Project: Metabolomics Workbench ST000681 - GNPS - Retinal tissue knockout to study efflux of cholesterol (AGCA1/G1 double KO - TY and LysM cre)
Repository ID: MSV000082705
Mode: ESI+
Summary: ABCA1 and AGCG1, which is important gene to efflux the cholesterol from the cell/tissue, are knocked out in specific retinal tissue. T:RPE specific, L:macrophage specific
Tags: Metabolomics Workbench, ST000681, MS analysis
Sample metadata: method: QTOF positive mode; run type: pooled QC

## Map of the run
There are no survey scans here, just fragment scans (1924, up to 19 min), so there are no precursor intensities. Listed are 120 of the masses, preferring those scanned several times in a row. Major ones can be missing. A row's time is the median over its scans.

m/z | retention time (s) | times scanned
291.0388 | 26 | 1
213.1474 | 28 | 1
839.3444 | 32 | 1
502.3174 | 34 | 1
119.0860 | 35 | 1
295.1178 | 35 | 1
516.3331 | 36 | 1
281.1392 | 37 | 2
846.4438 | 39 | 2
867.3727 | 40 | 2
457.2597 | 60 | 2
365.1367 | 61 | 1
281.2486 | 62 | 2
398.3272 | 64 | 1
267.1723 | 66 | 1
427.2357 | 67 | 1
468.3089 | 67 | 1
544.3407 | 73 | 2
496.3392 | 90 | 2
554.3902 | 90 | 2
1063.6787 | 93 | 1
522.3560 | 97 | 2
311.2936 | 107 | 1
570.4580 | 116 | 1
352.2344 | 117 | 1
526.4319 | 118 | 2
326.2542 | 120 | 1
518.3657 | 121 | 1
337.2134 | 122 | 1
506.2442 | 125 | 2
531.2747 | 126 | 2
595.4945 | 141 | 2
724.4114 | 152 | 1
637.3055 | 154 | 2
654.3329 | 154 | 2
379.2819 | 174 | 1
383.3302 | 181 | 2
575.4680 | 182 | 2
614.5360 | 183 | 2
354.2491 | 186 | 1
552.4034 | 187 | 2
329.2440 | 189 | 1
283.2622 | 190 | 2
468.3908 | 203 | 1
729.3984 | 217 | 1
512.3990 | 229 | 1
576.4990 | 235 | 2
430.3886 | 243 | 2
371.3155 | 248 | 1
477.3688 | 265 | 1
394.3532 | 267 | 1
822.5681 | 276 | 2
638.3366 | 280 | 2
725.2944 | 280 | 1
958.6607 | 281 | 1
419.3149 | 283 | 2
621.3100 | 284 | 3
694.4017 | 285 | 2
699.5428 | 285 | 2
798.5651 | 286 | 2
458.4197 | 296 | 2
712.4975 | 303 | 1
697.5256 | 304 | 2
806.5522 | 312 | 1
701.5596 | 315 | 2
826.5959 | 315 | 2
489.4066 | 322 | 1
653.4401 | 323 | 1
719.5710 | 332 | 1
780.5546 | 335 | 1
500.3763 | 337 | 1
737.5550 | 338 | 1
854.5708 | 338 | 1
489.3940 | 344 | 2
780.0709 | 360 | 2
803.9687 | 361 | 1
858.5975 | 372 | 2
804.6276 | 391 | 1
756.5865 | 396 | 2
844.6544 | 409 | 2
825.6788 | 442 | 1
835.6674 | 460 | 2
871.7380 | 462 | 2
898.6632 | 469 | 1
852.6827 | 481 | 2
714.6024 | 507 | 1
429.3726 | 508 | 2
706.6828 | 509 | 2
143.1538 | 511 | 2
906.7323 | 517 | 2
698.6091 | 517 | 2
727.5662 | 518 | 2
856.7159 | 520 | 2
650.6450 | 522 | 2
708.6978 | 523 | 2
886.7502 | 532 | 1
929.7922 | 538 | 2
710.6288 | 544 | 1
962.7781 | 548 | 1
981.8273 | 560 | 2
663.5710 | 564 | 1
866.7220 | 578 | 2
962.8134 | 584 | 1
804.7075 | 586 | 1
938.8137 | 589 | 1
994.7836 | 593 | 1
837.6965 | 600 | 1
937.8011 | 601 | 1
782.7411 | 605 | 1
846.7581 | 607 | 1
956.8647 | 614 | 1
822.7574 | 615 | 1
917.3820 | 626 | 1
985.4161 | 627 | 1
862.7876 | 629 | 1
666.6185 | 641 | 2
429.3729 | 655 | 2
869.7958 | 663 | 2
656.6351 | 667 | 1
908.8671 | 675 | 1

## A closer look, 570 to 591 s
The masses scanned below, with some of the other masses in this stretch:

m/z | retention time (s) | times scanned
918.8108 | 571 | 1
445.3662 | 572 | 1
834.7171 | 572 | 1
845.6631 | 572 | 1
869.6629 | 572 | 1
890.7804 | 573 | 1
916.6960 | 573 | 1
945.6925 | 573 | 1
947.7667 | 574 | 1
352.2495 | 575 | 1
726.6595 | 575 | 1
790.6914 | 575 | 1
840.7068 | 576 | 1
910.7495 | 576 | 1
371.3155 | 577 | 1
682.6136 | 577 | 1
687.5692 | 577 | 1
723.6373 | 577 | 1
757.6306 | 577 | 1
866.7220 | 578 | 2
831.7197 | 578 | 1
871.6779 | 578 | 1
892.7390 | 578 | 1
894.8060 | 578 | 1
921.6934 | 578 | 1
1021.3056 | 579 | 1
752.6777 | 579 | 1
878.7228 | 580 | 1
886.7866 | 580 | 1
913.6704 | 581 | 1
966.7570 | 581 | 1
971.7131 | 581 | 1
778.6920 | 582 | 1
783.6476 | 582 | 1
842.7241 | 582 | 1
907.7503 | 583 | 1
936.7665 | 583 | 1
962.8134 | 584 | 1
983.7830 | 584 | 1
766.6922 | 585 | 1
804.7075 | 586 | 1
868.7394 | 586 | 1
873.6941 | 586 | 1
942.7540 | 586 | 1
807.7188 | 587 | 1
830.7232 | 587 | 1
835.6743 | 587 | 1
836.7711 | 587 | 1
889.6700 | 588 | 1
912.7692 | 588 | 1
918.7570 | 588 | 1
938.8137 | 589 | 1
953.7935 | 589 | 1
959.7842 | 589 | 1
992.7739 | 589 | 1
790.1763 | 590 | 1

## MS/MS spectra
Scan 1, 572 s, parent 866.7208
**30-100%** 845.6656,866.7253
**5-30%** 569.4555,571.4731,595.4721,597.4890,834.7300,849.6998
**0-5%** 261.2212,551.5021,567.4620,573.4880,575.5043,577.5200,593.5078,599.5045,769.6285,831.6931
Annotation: Lipid: TG 52:7 (C55H92O6, [M+NH4]+).
Annotated peaks:
- 569.4555 C37H61O4+
- 571.4731 C37H63O4+
- 573.4880 C37H65O4+
- 595.4721 C39H63O4+
- 597.4890 C39H65O4+
- 599.5045 C39H67O4+
- 769.6285 C49H85O6+
- 849.6998 C55H93O6+
- 866.7253 C55H96NO6+ (precursor)

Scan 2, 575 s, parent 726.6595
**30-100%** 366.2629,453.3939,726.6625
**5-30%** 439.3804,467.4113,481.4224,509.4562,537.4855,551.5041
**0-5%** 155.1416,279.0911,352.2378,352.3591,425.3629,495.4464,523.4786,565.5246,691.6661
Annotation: The ion is C44H88NO6+. Estimated probability 1.00. Likely class: Glycerolipids.
Annotated peaks:
- 352.3591 C23H46NO+
- 366.2629 C21H36NO4+
- 425.3629 C26H49O4+
- 439.3804 C27H51O4+
- 453.3939 C28H53O4+
- 467.4113 C29H55O4+
- 481.4224 C30H57O4+
- 509.4562 C32H61O4+
- 537.4855 C34H65O4+
- 551.5041 C35H67O4+
- 726.6625 C44H88NO6+ (precursor)

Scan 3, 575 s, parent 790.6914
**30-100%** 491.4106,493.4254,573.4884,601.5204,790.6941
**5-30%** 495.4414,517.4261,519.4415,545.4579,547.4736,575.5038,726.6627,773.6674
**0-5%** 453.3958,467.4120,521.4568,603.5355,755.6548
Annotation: [M+NH4]+ of TG 46:3, C49H88O6 (rule-based lipid annotation). Sum composition; the individual chains are not resolved.
Annotated peaks:
- 453.3958 C28H53O4+
- 467.4120 C29H55O4+
- 491.4106 C31H55O4+
- 493.4254 C31H57O4+
- 495.4414 C31H59O4+
- 517.4261 C33H57O4+
- 519.4415 C33H59O4+
- 521.4568 C33H61O4+
- 545.4579 C35H61O4+
- 547.4736 C35H63O4+
- 573.4884 C37H65O4+
- 575.5038 C37H67O4+
- 601.5204 C39H69O4+
- 603.5355 C39H71O4+
- 726.6627 C44H88NO6+
- 755.6548 C49H87O5+
- 773.6674 C49H89O6+
- 790.6941 C49H92NO6+ (precursor)

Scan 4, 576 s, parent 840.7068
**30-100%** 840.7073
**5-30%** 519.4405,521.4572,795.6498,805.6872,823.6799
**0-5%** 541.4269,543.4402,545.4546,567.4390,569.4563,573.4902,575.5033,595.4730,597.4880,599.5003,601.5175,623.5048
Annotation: The ion is C53H94NO6+. Estimated probability 0.98. Likely class: Glycerolipids.
Annotated peaks:
- 519.4405 C33H59O4+
- 521.4572 C33H61O4+
- 541.4269 C35H57O4+
- 543.4402 C35H59O4+
- 545.4546 C35H61O4+
- 567.4390 C37H59O4+
- 569.4563 C37H61O4+
- 573.4902 C37H65O4+
- 575.5033 C37H67O4+
- 595.4730 C39H63O4+
- 597.4880 C39H65O4+
- 599.5003 C39H67O4+
- 601.5175 C39H69O4+
- 623.5048 C41H67O4+
- 795.6498 C51H87O6+
- 805.6872 C53H91NO4+•
- 823.6799 C53H91O6+
- 840.7073 C53H94NO6+ (precursor)

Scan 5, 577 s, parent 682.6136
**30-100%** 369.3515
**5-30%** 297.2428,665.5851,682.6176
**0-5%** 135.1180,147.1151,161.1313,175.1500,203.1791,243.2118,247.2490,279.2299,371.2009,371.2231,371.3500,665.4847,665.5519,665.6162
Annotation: [M+NH4]+ of CE 18:2;O, C45H76O3. Estimated probability 0.97.
Annotated peaks:
- 161.1313 C12H17+
- 279.2299 C18H31O2+
- 297.2428 C18H33O3+
- 369.3515 C27H45+
- 665.5851 C45H77O3+
- 682.6176 C45H80NO3+ (precursor)

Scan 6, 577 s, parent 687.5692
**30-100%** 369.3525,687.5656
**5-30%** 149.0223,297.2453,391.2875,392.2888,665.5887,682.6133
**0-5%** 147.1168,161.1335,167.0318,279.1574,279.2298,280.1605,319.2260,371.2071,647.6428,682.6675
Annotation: Appears at about the same time as scan 5, and the two masses fit one molecule, C45H76O3, as [M+NH4]+ there and [M+Na]+ here. [M+Na]+ of CE 18:2;O, C45H76O3. This ion alone may not settle the call. Estimated probability 0.92.
Annotated peaks:
- 149.0223 C8H5O3+
- 369.3525 C27H45+
- 687.5656 C45H76NaO3+ (precursor)

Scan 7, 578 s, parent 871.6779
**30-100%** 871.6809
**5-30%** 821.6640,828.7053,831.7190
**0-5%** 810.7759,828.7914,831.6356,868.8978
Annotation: Comes out with scan 1, and the two masses fit one molecule, C55H92O6, as [M+NH4]+ there and [M+Na]+ here. That would make the ion C55H92NaO6+.

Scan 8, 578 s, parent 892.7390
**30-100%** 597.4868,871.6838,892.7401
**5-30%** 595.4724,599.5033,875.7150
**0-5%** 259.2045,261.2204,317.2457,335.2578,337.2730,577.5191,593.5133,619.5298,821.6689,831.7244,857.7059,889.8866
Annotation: [M+NH4]+ of TG 54:8, C57H94O6 (rule-based lipid annotation).
Annotated peaks:
- 261.2204 C18H29O+
- 337.2730 C21H37O3+
- 577.5191 C37H69O4+
- 593.5133 C37H69O5+
- 595.4724 C39H63O4+
- 597.4868 C39H65O4+
- 599.5033 C39H67O4+
- 619.5298 C39H71O5+
- 821.6689 C53H89O6+
- 831.7244 C56H95O4+
- 857.7059 C57H93O5+
- 875.7150 C57H95O6+
- 892.7401 C57H98NO6+ (precursor)

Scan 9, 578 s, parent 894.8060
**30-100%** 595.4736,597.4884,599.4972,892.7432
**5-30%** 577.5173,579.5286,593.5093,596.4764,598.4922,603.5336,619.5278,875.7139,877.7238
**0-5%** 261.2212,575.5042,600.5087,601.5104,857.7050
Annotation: Tentative composition C55H106NO7+. What was isolated is the M+2 isotope of that ion.

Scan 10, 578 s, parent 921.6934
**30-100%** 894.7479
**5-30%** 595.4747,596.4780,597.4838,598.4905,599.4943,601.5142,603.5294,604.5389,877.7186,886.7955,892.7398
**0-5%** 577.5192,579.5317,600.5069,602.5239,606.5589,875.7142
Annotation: The ion is C59H94NaO6+. This ion alone may not settle the call.

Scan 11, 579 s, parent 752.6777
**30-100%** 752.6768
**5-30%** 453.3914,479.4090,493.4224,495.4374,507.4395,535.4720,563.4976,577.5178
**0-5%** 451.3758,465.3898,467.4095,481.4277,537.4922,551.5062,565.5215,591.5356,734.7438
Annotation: Lipid: TG 43:1 (C46H86O6, [M+NH4]+).
Annotated peaks:
- 451.3758 C28H51O4+
- 453.3914 C28H53O4+
- 465.3898 C29H53O4+
- 467.4095 C29H55O4+
- 479.4090 C30H55O4+
- 481.4277 C30H57O4+
- 493.4224 C31H57O4+
- 495.4374 C31H59O4+
- 507.4395 C32H59O4+
- 535.4720 C34H63O4+
- 551.5062 C35H67O4+
- 565.5215 C36H69O4+
- 577.5178 C37H69O4+
- 591.5356 C38H71O4+
- 752.6768 C46H90NO6+ (precursor)

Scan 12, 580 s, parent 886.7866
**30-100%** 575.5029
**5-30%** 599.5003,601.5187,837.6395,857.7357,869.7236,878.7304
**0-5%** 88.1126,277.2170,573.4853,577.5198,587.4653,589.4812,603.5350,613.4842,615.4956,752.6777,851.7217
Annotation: triacylglycerol; TG 53:4; C56H100O6; [M+NH4]+.
Annotated peaks:
- 575.5029 C37H67O4+
- 599.5003 C39H67O4+
- 601.5187 C39H69O4+

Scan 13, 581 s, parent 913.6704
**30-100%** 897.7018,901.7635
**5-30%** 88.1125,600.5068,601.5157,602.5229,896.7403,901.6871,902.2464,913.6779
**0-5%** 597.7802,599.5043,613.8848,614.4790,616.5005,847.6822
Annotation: Comes out with scan 8, and the two masses fit one molecule, C57H94O6, as [M+NH4]+ there and [M+K]+ here. So this ion is probably C57H94KO6+.

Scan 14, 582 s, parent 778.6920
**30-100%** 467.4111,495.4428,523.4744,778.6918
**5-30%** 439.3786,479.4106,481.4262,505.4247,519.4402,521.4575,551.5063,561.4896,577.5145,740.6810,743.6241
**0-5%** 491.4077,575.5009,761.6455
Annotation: Lipid: TG 45:2 (C48H88O6, [M+NH4]+).
Annotated peaks:
- 439.3786 C27H51O4+
- 467.4111 C29H55O4+
- 479.4106 C30H55O4+
- 481.4262 C30H57O4+
- 491.4077 C31H55O4+
- 495.4428 C31H59O4+
- 505.4247 C32H57O4+
- 519.4402 C33H59O4+
- 521.4575 C33H61O4+
- 523.4744 C33H63O4+
- 551.5063 C35H67O4+
- 561.4896 C36H65O4+
- 575.5009 C37H67O4+
- 577.5145 C37H69O4+
- 778.6918 C48H92NO6+ (precursor)

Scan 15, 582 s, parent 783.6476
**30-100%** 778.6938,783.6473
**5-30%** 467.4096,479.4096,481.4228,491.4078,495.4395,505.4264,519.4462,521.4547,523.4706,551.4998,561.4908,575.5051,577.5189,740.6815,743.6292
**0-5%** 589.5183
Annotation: Comes out with scan 14, and the two masses fit one molecule, C48H88O6, as [M+NH4]+ there and [M+Na]+ here. That would make the ion C48H88NaO6+.

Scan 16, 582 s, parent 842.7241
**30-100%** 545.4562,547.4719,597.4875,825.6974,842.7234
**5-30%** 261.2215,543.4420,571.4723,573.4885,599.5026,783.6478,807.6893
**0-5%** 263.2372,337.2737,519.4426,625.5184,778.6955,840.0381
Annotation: [M+NH4]+ of TG 50:5, C53H92O6 (rule-based lipid annotation).
Annotated peaks:
- 261.2215 C18H29O+
- 263.2372 C18H31O+
- 337.2737 C21H37O3+
- 519.4426 C33H59O4+
- 543.4420 C35H59O4+
- 545.4562 C35H61O4+
- 547.4719 C35H63O4+
- 571.4723 C37H63O4+
- 573.4885 C37H65O4+
- 597.4875 C39H65O4+
- 599.5026 C39H67O4+
- 625.5184 C41H69O4+
- 778.6955 C48H92NO6+
- 783.6478 C50H87O6+
- 807.6893 C53H91O5+
- 825.6974 C53H93O6+
- 842.7234 C53H96NO6+ (precursor)

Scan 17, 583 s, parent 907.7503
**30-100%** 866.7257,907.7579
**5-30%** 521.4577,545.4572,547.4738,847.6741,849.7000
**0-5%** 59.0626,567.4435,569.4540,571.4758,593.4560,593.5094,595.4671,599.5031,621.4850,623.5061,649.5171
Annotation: Tentative composition C57H99N2O6+. This ion alone may not settle the call. Estimated probability 0.70.
Annotated peaks:
- 521.4577 C33H61O4+
- 545.4572 C35H61O4+
- 593.5094 C37H69O5+
- 599.5031 C39H67O4+
- 623.5061 C41H67O4+
- 847.6741 C55H91O6+
- 849.7000 C55H93O6+
- 866.7257 C55H96NO6+
- 907.7579 C57H99N2O6+ (precursor)

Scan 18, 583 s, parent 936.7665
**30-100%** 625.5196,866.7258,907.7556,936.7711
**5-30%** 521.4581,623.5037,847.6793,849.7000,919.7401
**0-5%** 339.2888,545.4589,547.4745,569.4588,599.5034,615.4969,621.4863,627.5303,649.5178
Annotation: Tentative composition C59H102NO7+. Estimated probability 0.71.
Annotated peaks:
- 339.2888 C21H39O3+
- 599.5034 C39H67O4+
- 615.4969 C39H67O5+
- 621.4863 C41H65O4+
- 623.5037 C41H67O4+
- 625.5196 C41H69O4+
- 649.5178 C43H69O4+
- 847.6793 C55H91O6+
- 849.7000 C55H93O6+
- 866.7258 C55H96NO6+
- 907.7556 C58H101NO6+•
- 919.7401 C59H99O7+
- 936.7711 C59H102NO7+ (precursor)

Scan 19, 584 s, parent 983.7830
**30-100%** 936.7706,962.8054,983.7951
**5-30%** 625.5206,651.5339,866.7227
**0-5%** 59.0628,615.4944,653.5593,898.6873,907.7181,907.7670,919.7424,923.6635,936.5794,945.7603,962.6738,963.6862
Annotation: Tentative composition C63H103N2O6+. This ion alone may not settle the call.

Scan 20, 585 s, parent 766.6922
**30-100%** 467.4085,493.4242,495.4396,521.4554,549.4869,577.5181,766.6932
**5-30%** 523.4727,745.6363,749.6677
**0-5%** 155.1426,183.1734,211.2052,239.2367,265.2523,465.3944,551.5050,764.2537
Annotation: [M+NH4]+ of TG 44:1, C47H88O6 (rule-based lipid annotation).
Annotated peaks:
- 467.4085 C29H55O4+
- 493.4242 C31H57O4+
- 495.4396 C31H59O4+
- 521.4554 C33H61O4+
- 523.4727 C33H63O4+
- 549.4869 C35H65O4+
- 577.5181 C37H69O4+
- 749.6677 C47H89O6+
- 766.6932 C47H92NO6+ (precursor)

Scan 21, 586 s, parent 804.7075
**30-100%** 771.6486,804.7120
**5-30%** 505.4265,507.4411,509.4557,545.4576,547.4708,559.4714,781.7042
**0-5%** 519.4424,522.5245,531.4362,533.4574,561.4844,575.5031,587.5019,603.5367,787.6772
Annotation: The ion is C50H94NO6+. A better scan would help confirm this.

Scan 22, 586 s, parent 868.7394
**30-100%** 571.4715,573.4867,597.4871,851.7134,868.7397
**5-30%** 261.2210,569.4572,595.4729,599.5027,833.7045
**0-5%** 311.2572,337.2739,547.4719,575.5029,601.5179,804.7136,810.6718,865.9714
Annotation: triacylglycerol; TG 52:6; C55H94O6; [M+NH4]+.
Annotated peaks:
- 261.2210 C18H29O+
- 311.2572 C19H35O3+
- 337.2739 C21H37O3+
- 547.4719 C35H63O4+
- 569.4572 C37H61O4+
- 571.4715 C37H63O4+
- 573.4867 C37H65O4+
- 575.5029 C37H67O4+
- 595.4729 C39H63O4+
- 597.4871 C39H65O4+
- 599.5027 C39H67O4+
- 601.5179 C39H69O4+
- 833.7045 C55H93O5+
- 851.7134 C55H95O6+
- 868.7397 C55H98NO6+ (precursor)

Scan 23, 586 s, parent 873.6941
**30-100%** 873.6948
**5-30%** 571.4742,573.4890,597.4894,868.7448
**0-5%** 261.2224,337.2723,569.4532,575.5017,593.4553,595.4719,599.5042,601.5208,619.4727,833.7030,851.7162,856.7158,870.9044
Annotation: Elutes with scan 22, and the two masses fit one molecule, C55H94O6, as [M+NH4]+ there and [M+Na]+ here. That would make the ion C55H94NaO6+.
Annotated peaks:
- 261.2224 C18H29O+
- 571.4742 C37H63O4+
- 573.4890 C37H65O4+
- 597.4894 C39H65O4+
- 601.5208 C39H69O4+
- 873.6948 C55H94NaO6+ (precursor)

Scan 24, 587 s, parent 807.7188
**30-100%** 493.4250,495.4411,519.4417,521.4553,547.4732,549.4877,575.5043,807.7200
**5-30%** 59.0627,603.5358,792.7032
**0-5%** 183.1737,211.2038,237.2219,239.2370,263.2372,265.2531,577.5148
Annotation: Tentative composition C49H95N2O6+. This ion alone may not settle the call. Estimated probability 0.89.
Annotated peaks:
- 493.4250 C31H57O4+
- 495.4411 C31H59O4+
- 519.4417 C33H59O4+
- 547.4732 C35H63O4+
- 549.4877 C35H65O4+
- 575.5043 C37H67O4+
- 603.5358 C39H71O4+
- 807.7200 C49H95N2O6+ (precursor)

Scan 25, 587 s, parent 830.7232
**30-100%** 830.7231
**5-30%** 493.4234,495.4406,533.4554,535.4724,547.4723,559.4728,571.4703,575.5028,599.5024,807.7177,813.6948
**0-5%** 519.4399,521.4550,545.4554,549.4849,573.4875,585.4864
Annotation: Lipid: TG 49:4 (C52H92O6, [M+NH4]+). Only the total of carbons and double bonds is known.
Annotated peaks:
- 493.4234 C31H57O4+
- 495.4406 C31H59O4+
- 519.4399 C33H59O4+
- 521.4550 C33H61O4+
- 533.4554 C34H61O4+
- 535.4724 C34H63O4+
- 545.4554 C35H61O4+
- 547.4723 C35H63O4+
- 549.4849 C35H65O4+
- 559.4728 C36H63O4+
- 571.4703 C37H63O4+
- 573.4875 C37H65O4+
- 575.5028 C37H67O4+
- 585.4864 C38H65O4+
- 599.5024 C39H67O4+
- 813.6948 C52H93O6+
- 830.7231 C52H96NO6+ (precursor)

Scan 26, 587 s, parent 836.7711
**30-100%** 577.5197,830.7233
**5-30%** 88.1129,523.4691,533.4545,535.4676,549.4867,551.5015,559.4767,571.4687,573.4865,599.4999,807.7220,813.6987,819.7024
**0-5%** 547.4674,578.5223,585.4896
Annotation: Tentative composition C52H102NO6+.

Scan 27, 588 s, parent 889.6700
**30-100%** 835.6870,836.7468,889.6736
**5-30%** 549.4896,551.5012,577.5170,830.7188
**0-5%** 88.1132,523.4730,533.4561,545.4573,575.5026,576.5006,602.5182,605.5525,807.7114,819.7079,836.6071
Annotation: Appears at about the same time as scan 22, and the two masses fit one molecule, C55H94O6, as [M+NH4]+ there and [M+K]+ here. The ion is then C55H94KO6+.

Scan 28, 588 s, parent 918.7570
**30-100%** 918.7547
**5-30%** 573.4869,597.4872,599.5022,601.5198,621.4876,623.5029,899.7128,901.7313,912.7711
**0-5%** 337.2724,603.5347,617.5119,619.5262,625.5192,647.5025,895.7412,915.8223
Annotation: [M+NH4]+ of TG 56:9, C59H96O6 (rule-based lipid annotation). Sum composition; the individual chains are not resolved.
Annotated peaks:
- 337.2724 C21H37O3+
- 573.4869 C37H65O4+
- 597.4872 C39H65O4+
- 599.5022 C39H67O4+
- 601.5198 C39H69O4+
- 603.5347 C39H71O4+
- 617.5119 C39H69O5+
- 619.5262 C39H71O5+
- 621.4876 C41H65O4+
- 623.5029 C41H67O4+
- 625.5192 C41H69O4+
- 647.5025 C43H67O4+
- 901.7313 C59H97O6+
- 918.7547 C59H100NO6+ (precursor)

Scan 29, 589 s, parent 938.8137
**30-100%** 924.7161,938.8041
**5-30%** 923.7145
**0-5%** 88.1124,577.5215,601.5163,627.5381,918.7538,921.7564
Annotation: Tentative composition C60H106NO6+. What was isolated is the M+2 isotope of that ion.

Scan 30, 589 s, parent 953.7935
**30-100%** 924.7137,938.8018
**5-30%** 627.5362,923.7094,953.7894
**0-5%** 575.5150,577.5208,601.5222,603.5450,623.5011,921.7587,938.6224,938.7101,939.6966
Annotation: Tentative composition C59H105N2O7+. This ion alone may not settle the call. Some main peaks are unassigned, so the spectrum may be mixed.

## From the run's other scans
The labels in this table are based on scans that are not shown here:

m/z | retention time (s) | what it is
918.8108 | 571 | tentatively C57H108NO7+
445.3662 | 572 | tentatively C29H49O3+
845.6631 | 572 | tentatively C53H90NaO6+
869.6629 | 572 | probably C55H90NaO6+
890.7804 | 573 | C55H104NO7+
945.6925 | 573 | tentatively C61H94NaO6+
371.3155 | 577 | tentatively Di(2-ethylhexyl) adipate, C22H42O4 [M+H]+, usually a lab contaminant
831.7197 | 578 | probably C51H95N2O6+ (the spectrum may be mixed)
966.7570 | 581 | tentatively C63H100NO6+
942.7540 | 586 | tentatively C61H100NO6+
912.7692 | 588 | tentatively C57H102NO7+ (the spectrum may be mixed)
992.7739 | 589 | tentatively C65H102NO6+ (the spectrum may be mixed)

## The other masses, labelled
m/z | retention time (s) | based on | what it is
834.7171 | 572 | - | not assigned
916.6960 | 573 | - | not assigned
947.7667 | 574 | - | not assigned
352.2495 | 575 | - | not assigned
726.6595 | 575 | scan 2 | C44H88NO6+
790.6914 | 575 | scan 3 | TG 46:3, C49H88O6 [M+NH4]+
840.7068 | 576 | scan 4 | C53H94NO6+
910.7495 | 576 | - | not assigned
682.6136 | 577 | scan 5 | CE 18:2;O, C45H76O3 [M+NH4]+
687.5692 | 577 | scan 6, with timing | probably [M+Na]+ of the molecule that gives 682.6136 (CE 18:2;O)
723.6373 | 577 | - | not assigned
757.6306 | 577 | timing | probably [M+Na]+ of the molecule that gives 752.6777 (TG 43:1)
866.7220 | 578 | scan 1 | TG 52:7, C55H92O6 [M+NH4]+
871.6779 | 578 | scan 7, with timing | probably [M+Na]+ of the molecule that gives 866.7220 (TG 52:7)
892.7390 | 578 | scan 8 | TG 54:8, C57H94O6 [M+NH4]+
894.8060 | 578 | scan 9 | perhaps an isotope peak of C55H106NO7+
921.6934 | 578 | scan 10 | probably C59H94NaO6+
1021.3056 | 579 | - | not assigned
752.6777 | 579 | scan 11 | TG 43:1, C46H86O6 [M+NH4]+
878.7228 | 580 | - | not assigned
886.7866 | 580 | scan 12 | TG 53:4, C56H100O6 [M+NH4]+
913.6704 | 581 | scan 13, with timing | probably [M+K]+ of the molecule that gives 892.7390 (TG 54:8)
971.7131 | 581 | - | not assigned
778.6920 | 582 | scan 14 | TG 45:2, C48H88O6 [M+NH4]+
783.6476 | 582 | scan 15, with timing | probably [M+Na]+ of the molecule that gives 778.6920 (TG 45:2)
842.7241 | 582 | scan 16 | TG 50:5, C53H92O6 [M+NH4]+
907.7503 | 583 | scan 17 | tentatively C57H99N2O6+
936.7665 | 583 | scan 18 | tentatively C59H102NO7+
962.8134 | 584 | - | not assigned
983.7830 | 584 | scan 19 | tentatively C63H103N2O6+
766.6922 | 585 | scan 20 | TG 44:1, C47H88O6 [M+NH4]+
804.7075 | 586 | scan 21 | probably C50H94NO6+
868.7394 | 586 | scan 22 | TG 52:6, C55H94O6 [M+NH4]+
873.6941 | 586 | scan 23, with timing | probably [M+Na]+ of the molecule that gives 868.7394 (TG 52:6)
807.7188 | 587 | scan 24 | tentatively C49H95N2O6+
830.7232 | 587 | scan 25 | TG 49:4, C52H92O6 [M+NH4]+
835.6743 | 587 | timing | probably [M+Na]+ of the molecule that gives 830.7232 (TG 49:4)
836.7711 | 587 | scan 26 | tentatively C52H102NO6+
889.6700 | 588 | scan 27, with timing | probably [M+K]+ of the molecule that gives 868.7394 (TG 52:6)
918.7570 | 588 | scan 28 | TG 56:9, C59H96O6 [M+NH4]+
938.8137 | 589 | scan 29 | perhaps an isotope peak of C60H106NO6+
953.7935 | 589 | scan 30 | tentatively C59H105N2O7+ (the spectrum may be mixed)
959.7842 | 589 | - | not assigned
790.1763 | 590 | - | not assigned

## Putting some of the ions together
- At 577 s, 2 masses probably come from one molecule, CE 18:2;O (C45H76O3): 682.6136 [M+NH4]+ and 687.5692 [M+Na]+.
- At 578 s, 2 masses probably come from one molecule, TG 52:7 (C55H92O6): 866.7220 [M+NH4]+ and 871.6779 [M+Na]+.
- At 578 s, 2 masses probably come from one molecule, TG 54:8 (C57H94O6): 892.7390 [M+NH4]+ and 913.6704 [M+K]+.
- At 579 s, 2 masses probably come from one molecule, TG 43:1 (C46H86O6): 752.6777 [M+NH4]+ and 757.6306 [M+Na]+.
- At 582 s, 2 masses probably come from one molecule, TG 45:2 (C48H88O6): 778.6920 [M+NH4]+ and 783.6476 [M+Na]+.
- At 586 s, 3 masses probably come from one molecule, TG 52:6 (C55H94O6): 868.7394 [M+NH4]+, 873.6941 [M+Na]+ and 889.6700 [M+K]+.
- At 587 s, 2 masses probably come from one molecule, TG 49:4 (C52H92O6): 830.7232 [M+NH4]+ and 835.6743 [M+Na]+.